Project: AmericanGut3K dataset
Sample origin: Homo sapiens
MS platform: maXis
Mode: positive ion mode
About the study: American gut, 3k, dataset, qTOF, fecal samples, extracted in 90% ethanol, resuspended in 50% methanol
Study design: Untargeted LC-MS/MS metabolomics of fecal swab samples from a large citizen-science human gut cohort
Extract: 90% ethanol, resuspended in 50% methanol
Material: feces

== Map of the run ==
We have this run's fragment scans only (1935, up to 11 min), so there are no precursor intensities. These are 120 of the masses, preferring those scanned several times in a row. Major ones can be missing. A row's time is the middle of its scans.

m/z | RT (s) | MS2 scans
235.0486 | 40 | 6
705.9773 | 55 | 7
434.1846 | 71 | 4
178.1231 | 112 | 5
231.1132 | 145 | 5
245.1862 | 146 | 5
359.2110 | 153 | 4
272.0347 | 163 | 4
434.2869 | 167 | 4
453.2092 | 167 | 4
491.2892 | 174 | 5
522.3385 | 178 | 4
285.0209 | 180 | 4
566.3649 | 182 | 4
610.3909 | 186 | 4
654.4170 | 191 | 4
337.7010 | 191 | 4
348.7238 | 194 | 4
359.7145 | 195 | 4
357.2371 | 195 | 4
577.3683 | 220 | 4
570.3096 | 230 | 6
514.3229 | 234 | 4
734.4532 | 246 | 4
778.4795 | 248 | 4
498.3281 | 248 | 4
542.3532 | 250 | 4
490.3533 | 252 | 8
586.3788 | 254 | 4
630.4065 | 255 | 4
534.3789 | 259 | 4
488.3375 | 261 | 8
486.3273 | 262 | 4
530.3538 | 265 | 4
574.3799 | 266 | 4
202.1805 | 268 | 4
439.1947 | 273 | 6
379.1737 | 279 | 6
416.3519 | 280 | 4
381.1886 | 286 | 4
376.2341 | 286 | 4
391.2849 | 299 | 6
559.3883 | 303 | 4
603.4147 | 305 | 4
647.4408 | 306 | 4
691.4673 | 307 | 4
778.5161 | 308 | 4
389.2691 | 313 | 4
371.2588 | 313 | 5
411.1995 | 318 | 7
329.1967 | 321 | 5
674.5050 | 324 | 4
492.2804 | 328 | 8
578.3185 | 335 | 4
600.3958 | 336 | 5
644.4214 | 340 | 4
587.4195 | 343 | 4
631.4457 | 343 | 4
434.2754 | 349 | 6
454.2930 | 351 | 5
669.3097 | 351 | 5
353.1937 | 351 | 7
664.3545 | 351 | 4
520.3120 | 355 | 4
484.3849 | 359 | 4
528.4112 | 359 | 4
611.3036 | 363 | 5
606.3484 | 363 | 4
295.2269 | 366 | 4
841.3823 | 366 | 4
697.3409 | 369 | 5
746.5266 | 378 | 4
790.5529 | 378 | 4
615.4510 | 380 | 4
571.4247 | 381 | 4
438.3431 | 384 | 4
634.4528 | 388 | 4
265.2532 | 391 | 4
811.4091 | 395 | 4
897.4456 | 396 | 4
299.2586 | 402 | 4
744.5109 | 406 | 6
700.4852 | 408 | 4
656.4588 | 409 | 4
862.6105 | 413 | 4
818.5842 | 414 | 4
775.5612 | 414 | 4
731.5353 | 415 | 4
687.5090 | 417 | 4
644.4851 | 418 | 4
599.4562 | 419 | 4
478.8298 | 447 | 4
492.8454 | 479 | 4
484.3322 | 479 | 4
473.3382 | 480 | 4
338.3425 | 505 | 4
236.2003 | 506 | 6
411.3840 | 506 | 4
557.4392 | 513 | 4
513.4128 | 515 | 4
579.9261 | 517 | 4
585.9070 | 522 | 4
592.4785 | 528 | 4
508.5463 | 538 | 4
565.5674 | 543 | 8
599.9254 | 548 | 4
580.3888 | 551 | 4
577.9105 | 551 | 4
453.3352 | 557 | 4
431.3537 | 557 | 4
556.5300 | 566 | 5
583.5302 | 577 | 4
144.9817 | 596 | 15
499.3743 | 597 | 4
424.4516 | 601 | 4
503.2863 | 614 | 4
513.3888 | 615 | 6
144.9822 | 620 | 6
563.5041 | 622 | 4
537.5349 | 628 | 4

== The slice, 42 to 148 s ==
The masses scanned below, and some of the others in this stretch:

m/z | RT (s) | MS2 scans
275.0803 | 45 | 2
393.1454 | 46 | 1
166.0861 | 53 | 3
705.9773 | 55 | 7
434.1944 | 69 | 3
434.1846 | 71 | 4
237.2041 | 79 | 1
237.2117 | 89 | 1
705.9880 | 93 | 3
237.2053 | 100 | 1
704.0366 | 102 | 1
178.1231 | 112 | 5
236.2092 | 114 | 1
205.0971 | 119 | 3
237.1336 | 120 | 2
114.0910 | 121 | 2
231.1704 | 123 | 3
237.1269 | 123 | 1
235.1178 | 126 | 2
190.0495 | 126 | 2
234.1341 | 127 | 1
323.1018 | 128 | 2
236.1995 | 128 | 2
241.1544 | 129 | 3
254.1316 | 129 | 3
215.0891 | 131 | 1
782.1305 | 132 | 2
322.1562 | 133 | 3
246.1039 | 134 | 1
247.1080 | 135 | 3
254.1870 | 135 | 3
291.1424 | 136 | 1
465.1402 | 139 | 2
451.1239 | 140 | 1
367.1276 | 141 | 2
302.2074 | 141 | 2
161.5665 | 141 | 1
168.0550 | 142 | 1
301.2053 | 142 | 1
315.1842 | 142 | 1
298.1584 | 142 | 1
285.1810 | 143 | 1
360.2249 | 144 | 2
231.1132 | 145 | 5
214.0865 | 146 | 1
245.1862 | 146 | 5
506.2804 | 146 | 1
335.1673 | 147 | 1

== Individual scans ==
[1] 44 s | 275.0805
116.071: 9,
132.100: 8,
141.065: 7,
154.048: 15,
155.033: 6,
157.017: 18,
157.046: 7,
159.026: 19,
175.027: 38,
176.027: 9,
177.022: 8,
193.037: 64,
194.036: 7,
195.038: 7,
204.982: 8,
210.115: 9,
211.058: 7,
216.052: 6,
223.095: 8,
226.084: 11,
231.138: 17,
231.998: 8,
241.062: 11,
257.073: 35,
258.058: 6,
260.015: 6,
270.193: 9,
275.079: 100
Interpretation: Fragments with one fitting formula: 141.065 C6H9N2O2+, 116.071 C5H10NO2+.

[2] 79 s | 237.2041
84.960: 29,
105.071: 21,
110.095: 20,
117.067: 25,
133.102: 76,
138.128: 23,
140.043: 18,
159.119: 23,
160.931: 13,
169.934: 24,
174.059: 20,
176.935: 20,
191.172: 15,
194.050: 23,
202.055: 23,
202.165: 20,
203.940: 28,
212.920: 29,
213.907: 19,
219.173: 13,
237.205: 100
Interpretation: No annotation.

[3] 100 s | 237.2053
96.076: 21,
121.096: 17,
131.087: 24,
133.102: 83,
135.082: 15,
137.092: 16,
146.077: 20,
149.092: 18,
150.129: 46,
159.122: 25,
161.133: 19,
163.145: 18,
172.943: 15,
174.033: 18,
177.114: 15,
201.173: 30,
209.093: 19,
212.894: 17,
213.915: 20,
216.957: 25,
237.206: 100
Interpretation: No annotation.

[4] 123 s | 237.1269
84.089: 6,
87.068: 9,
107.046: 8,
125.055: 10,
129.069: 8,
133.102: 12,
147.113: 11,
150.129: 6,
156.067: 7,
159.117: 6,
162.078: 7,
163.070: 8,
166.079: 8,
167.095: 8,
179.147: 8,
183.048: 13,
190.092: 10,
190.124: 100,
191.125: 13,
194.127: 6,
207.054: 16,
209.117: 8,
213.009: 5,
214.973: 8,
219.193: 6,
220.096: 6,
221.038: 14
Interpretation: Fragments with one fitting formula: 159.117 C12H15+, 129.069 C10H9+.

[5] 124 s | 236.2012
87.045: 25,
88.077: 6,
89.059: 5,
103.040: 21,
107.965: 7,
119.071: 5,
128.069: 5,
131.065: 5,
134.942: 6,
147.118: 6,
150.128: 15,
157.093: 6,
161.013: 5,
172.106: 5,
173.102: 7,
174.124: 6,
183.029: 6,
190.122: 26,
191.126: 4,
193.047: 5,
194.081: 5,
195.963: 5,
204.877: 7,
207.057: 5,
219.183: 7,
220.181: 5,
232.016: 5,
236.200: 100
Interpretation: Best ion formula, uncertain: C15H26NO+.

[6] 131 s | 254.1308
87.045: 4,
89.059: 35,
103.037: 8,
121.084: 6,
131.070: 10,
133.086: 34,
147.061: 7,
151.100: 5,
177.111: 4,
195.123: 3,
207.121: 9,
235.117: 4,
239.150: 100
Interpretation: Unknown.

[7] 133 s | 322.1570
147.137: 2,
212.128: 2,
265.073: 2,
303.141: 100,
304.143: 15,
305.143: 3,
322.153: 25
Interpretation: Best ion formula, uncertain: C19H20N3O2+. This scan alone may not settle the call.

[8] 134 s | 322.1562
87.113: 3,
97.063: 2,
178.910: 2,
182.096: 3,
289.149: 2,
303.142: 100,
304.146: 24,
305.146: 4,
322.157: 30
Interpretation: Best ion formula, uncertain: C19H20N3O2+. This scan alone may not settle the call.

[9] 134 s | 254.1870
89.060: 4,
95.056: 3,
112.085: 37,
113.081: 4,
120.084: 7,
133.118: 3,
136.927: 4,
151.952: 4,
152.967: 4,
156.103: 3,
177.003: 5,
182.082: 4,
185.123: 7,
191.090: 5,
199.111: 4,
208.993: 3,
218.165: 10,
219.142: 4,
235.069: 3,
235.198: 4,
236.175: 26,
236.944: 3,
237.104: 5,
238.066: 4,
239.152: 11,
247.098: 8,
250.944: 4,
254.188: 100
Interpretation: Mass differences fit H2O to 236.175, 2 H2O to 218.165. Fragments with one fitting formula: 156.103 C8H14NO2+, 89.060 C4H9O2+.

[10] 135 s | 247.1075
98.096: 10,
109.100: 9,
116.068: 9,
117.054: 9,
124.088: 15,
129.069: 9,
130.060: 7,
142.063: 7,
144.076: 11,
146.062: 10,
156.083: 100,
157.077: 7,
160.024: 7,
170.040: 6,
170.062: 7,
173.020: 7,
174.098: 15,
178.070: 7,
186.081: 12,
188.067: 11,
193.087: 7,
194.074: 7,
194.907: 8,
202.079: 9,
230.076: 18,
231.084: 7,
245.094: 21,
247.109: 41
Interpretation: C13H15N2O3+; most likely C13H14N2O3 as [M+H]+. No structure assigned. Much of the strong signal is not assigned to this ion.

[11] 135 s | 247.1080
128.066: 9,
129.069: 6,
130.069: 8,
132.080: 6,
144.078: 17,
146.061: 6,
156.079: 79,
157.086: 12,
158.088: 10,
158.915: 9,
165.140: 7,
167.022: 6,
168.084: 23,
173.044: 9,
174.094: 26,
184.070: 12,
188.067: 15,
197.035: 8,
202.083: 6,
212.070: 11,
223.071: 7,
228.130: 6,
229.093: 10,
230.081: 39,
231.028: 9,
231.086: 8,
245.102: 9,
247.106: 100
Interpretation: C13H15N2O3+; most likely C13H14N2O3 as [M+H]+. No structure assigned.

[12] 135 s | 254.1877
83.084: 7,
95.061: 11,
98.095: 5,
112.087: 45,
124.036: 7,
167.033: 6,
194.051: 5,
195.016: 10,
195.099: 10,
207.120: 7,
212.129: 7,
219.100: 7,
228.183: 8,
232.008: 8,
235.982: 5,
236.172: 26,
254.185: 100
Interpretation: Best ion formula, uncertain: C13H24N3O2+. This scan alone may not settle the call.

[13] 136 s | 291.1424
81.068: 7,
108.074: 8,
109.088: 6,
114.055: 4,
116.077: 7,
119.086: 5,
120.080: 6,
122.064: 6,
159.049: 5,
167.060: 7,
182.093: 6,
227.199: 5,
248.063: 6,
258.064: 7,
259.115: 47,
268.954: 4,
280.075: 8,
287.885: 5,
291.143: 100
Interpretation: Mass differences fit CH4O to 259.115. Fragments with one fitting formula: 120.080 C8H10N+, 119.086 C9H11+, 114.055 C5H8NO2+.

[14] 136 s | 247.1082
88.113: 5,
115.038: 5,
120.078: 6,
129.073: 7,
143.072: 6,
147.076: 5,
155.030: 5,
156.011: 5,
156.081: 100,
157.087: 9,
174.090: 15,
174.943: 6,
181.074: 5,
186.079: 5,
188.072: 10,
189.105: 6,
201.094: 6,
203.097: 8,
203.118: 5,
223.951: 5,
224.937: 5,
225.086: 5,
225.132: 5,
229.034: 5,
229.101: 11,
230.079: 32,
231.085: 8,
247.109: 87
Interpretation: Ion formula C13H15N2O3+; adduct and structure open. (p = 0.94).
Peak assignments: 115.038: C5H7O3+ (loss of C8H8N2); 147.076: C5H11N2O3+ (loss of C8H4); 156.081: C11H10N+ (loss of C2H5NO3); 203.118: C12H15N2O+ (loss of CO2); 247.109: C13H15N2O3+ precursor

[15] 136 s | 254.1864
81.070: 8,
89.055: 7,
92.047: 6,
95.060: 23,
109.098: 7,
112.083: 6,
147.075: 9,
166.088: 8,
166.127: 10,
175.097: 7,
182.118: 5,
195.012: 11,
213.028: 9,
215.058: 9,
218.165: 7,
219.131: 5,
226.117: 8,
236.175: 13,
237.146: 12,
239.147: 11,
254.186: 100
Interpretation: Best ion formula, uncertain: C13H24N3O2+. This scan alone may not settle the call.

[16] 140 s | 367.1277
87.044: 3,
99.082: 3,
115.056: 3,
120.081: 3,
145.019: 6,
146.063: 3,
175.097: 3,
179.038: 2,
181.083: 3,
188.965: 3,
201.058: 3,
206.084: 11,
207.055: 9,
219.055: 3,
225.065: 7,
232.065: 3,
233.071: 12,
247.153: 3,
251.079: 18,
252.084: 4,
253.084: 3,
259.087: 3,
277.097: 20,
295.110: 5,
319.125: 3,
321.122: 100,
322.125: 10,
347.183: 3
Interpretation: Best ion formula, uncertain: C20H19N2O5+. This scan alone may not settle the call. (p = 0.79).
Peak assignments: 206.084: C14H10N2+•; 207.055: C13H7N2O+ (loss of C7H12O4); 225.065: C13H9N2O2+ (loss of C7H10O3); 233.071: C15H9N2O+ (loss of C5H10O4); 251.079: C12H13NO5+•; 277.097: C17H13N2O2+ (loss of C3H6O3); 321.122: C19H17N2O3+ (loss of CH2O2)

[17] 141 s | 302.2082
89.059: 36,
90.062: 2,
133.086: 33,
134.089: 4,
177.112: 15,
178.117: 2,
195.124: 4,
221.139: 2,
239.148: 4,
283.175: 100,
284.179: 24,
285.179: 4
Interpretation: Probably not a sample metabolite as such: magnesium adduct ion, MgC16H31O2Na+. (p = 0.53)

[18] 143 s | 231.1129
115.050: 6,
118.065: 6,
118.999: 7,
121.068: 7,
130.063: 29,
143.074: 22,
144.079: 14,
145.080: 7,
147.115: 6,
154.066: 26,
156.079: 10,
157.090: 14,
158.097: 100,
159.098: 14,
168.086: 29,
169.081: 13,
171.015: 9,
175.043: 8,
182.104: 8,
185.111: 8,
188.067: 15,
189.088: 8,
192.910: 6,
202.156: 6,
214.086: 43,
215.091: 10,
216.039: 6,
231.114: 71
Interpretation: Ion formula C13H15N2O2+; adduct and structure open. This scan alone may not settle the call.

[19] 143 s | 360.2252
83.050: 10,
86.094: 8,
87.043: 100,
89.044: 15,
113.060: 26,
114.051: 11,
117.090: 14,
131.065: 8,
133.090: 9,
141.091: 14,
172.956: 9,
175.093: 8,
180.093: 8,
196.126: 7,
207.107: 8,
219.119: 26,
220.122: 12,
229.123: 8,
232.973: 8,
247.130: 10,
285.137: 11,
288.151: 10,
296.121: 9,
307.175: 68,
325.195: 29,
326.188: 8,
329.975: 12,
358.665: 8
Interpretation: Fragments with one fitting formula: 113.060 C6H9O2+, 87.043 C4H7O2+, 83.050 C5H7O+.

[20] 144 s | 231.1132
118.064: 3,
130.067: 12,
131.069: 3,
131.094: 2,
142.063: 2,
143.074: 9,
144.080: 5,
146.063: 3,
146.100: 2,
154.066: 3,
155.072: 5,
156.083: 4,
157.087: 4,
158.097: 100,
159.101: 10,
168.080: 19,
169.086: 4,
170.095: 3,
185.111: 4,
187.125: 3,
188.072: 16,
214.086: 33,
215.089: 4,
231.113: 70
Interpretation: [M+H]+ of C13H14N2O2, probably Tetrahydroharman-3-carboxylic acid, CC1NC(C(=O)O)Cc2c1[nH]c1ccccc21. (p = 0.73). Likely class: Harmala alkaloids.
Peak assignments: 144.080: C10H10N+ (loss of C3H5NO2); 158.097: C11H12N+ (loss of C2H3NO2); 168.080: C12H10N+ (loss of CH5NO2); 214.086: C13H12NO2+ (loss of NH3); 231.113: C13H15N2O2+ precursor
Candidates for C13H14N2O2 [M+H]+, with the chance of each: Tetrahydroharman-3-carboxylic acid, CC1NC(C(=O)O)Cc2c1[nH]c1ccccc21: 0.73; other: 0.27

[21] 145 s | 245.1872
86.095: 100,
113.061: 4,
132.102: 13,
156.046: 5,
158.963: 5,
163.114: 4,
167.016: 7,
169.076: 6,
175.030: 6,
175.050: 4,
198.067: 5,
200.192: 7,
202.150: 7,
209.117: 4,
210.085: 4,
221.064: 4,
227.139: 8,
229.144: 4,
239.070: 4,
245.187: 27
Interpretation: C12H25N2O3+; most likely C12H24N2O3 as [M+H]+. No structure assigned. (p = 0.84). Likely class: Carboxylic acids and derivatives. This scan alone may not settle the call.
Peak assignments: 86.095: C5H12N+ (loss of C7H13NO3); 113.061: C6H9O2+ (loss of C6H16N2O); 132.102: C6H14NO2+ (loss of C6H11NO); 245.187: C12H25N2O3+ precursor
Candidates for C12H24N2O3 [M+H]+, with the chance of each: Leucylleucine, CC(C)CC(N)C(=O)NC(CC(C)C)C(=O)O: 0.24; H-Leu-Ile-OH, CCC(C)C(NC(=O)C(N)CC(C)C)C(=O)O: 0.07; H-Ile-Leu-OH, CCC(C)C(N)C(=O)NC(CC(C)C)C(=O)O: 0.05; other: 0.64

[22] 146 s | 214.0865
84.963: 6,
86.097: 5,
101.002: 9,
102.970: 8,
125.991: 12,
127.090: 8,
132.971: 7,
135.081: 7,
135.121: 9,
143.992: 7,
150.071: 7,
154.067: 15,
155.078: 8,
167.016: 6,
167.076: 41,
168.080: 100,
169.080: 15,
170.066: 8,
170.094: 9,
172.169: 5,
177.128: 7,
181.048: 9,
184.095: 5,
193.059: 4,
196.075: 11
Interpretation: Appears at about the same time as scan 20, and together they fit one molecule, C13H14N2O2, as [M+H]+ there and [M+H-NH3]+ here. So this ion is probably C13H12NO2+.
Peak assignments: 168.080: C12H10N+ (loss of CH2O2); 196.075: C13H10NO+ (loss of H2O)
Candidates for C13H11NO2 [M+H]+, with the chance of each: 2-phenyl-2-pyridin-2-ylacetic acid, O=C(O)C(c1ccccc1)c1ccccn1: 0.15; other: 0.85

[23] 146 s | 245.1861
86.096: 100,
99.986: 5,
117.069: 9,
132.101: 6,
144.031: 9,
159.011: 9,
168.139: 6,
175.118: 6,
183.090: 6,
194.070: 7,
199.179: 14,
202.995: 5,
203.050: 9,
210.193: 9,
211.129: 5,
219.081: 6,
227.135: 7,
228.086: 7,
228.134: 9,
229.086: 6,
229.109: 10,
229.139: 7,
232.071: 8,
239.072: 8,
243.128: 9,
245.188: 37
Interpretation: C12H25N2O3+; most likely C12H24N2O3 as [M+H]+. No structure assigned. (p = 0.88). Likely class: Carboxylic acids and derivatives.
Peak assignments: 86.096: C5H12N+ (loss of C7H13NO3); 117.069: C9H9+; 132.101: C6H14NO2+ (loss of C6H11NO); 168.139: C10H18NO+ (loss of C2H7NO2); 245.188: C12H25N2O3+ precursor
Candidates for C12H24N2O3 [M+H]+, with the chance of each: H-Leu-Ile-OH, CCC(C)C(NC(=O)C(N)CC(C)C)C(=O)O: 0.07; Leucylleucine, CC(C)CC(N)C(=O)NC(CC(C)C)C(=O)O: 0.05; other: 0.88

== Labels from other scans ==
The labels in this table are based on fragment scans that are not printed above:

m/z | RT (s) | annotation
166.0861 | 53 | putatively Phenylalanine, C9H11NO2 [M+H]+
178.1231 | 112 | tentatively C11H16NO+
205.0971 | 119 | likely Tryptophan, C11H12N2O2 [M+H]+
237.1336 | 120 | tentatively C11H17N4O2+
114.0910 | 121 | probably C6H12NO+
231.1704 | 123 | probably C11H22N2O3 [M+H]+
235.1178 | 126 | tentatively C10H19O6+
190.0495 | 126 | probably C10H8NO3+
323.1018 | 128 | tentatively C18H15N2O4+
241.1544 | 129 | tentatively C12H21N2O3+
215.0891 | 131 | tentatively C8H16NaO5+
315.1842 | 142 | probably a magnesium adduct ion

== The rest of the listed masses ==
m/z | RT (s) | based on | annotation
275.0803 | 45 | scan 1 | not assigned
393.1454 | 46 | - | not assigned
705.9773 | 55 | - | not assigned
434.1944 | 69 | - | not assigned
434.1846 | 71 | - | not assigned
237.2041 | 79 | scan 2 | not assigned
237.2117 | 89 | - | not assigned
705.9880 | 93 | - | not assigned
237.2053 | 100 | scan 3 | not assigned
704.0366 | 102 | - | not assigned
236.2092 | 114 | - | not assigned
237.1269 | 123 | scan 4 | not assigned
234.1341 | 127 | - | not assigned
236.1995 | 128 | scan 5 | tentatively C15H26NO+
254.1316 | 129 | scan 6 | not assigned
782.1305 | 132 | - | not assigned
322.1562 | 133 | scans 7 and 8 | tentatively C19H20N3O2+
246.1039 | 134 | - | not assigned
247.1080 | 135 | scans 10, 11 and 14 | probably C13H14N2O3 [M+H]+ (the spectrum may be mixed)
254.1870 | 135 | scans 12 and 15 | tentatively C13H24N3O2+
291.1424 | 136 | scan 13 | not assigned
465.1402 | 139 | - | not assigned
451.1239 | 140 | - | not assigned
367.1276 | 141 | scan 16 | tentatively C20H19N2O5+
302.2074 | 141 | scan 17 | probably a magnesium adduct ion, in a PEG-type series, so probably a contaminant
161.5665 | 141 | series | probably a PEG-type polymer or detergent, in a series with steps of C2H4O
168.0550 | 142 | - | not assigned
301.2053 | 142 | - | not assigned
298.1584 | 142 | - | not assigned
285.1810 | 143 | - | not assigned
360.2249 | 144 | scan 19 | not assigned
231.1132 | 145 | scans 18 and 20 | likely Tetrahydroharman-3-carboxylic acid, C13H14N2O2 [M+H]+
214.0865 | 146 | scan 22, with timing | probably [M+H-NH3]+ of the molecule that gives 231.1132 (likely Tetrahydroharman-3-carboxylic acid)
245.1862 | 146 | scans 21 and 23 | probably C12H24N2O3 [M+H]+
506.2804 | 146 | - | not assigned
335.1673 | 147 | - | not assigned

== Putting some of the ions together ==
- At 145 s, 2 masses probably come from one molecule, likely Tetrahydroharman-3-carboxylic acid (C13H14N2O2): 231.1132 [M+H]+ and 214.0865 [M+H-NH3]+.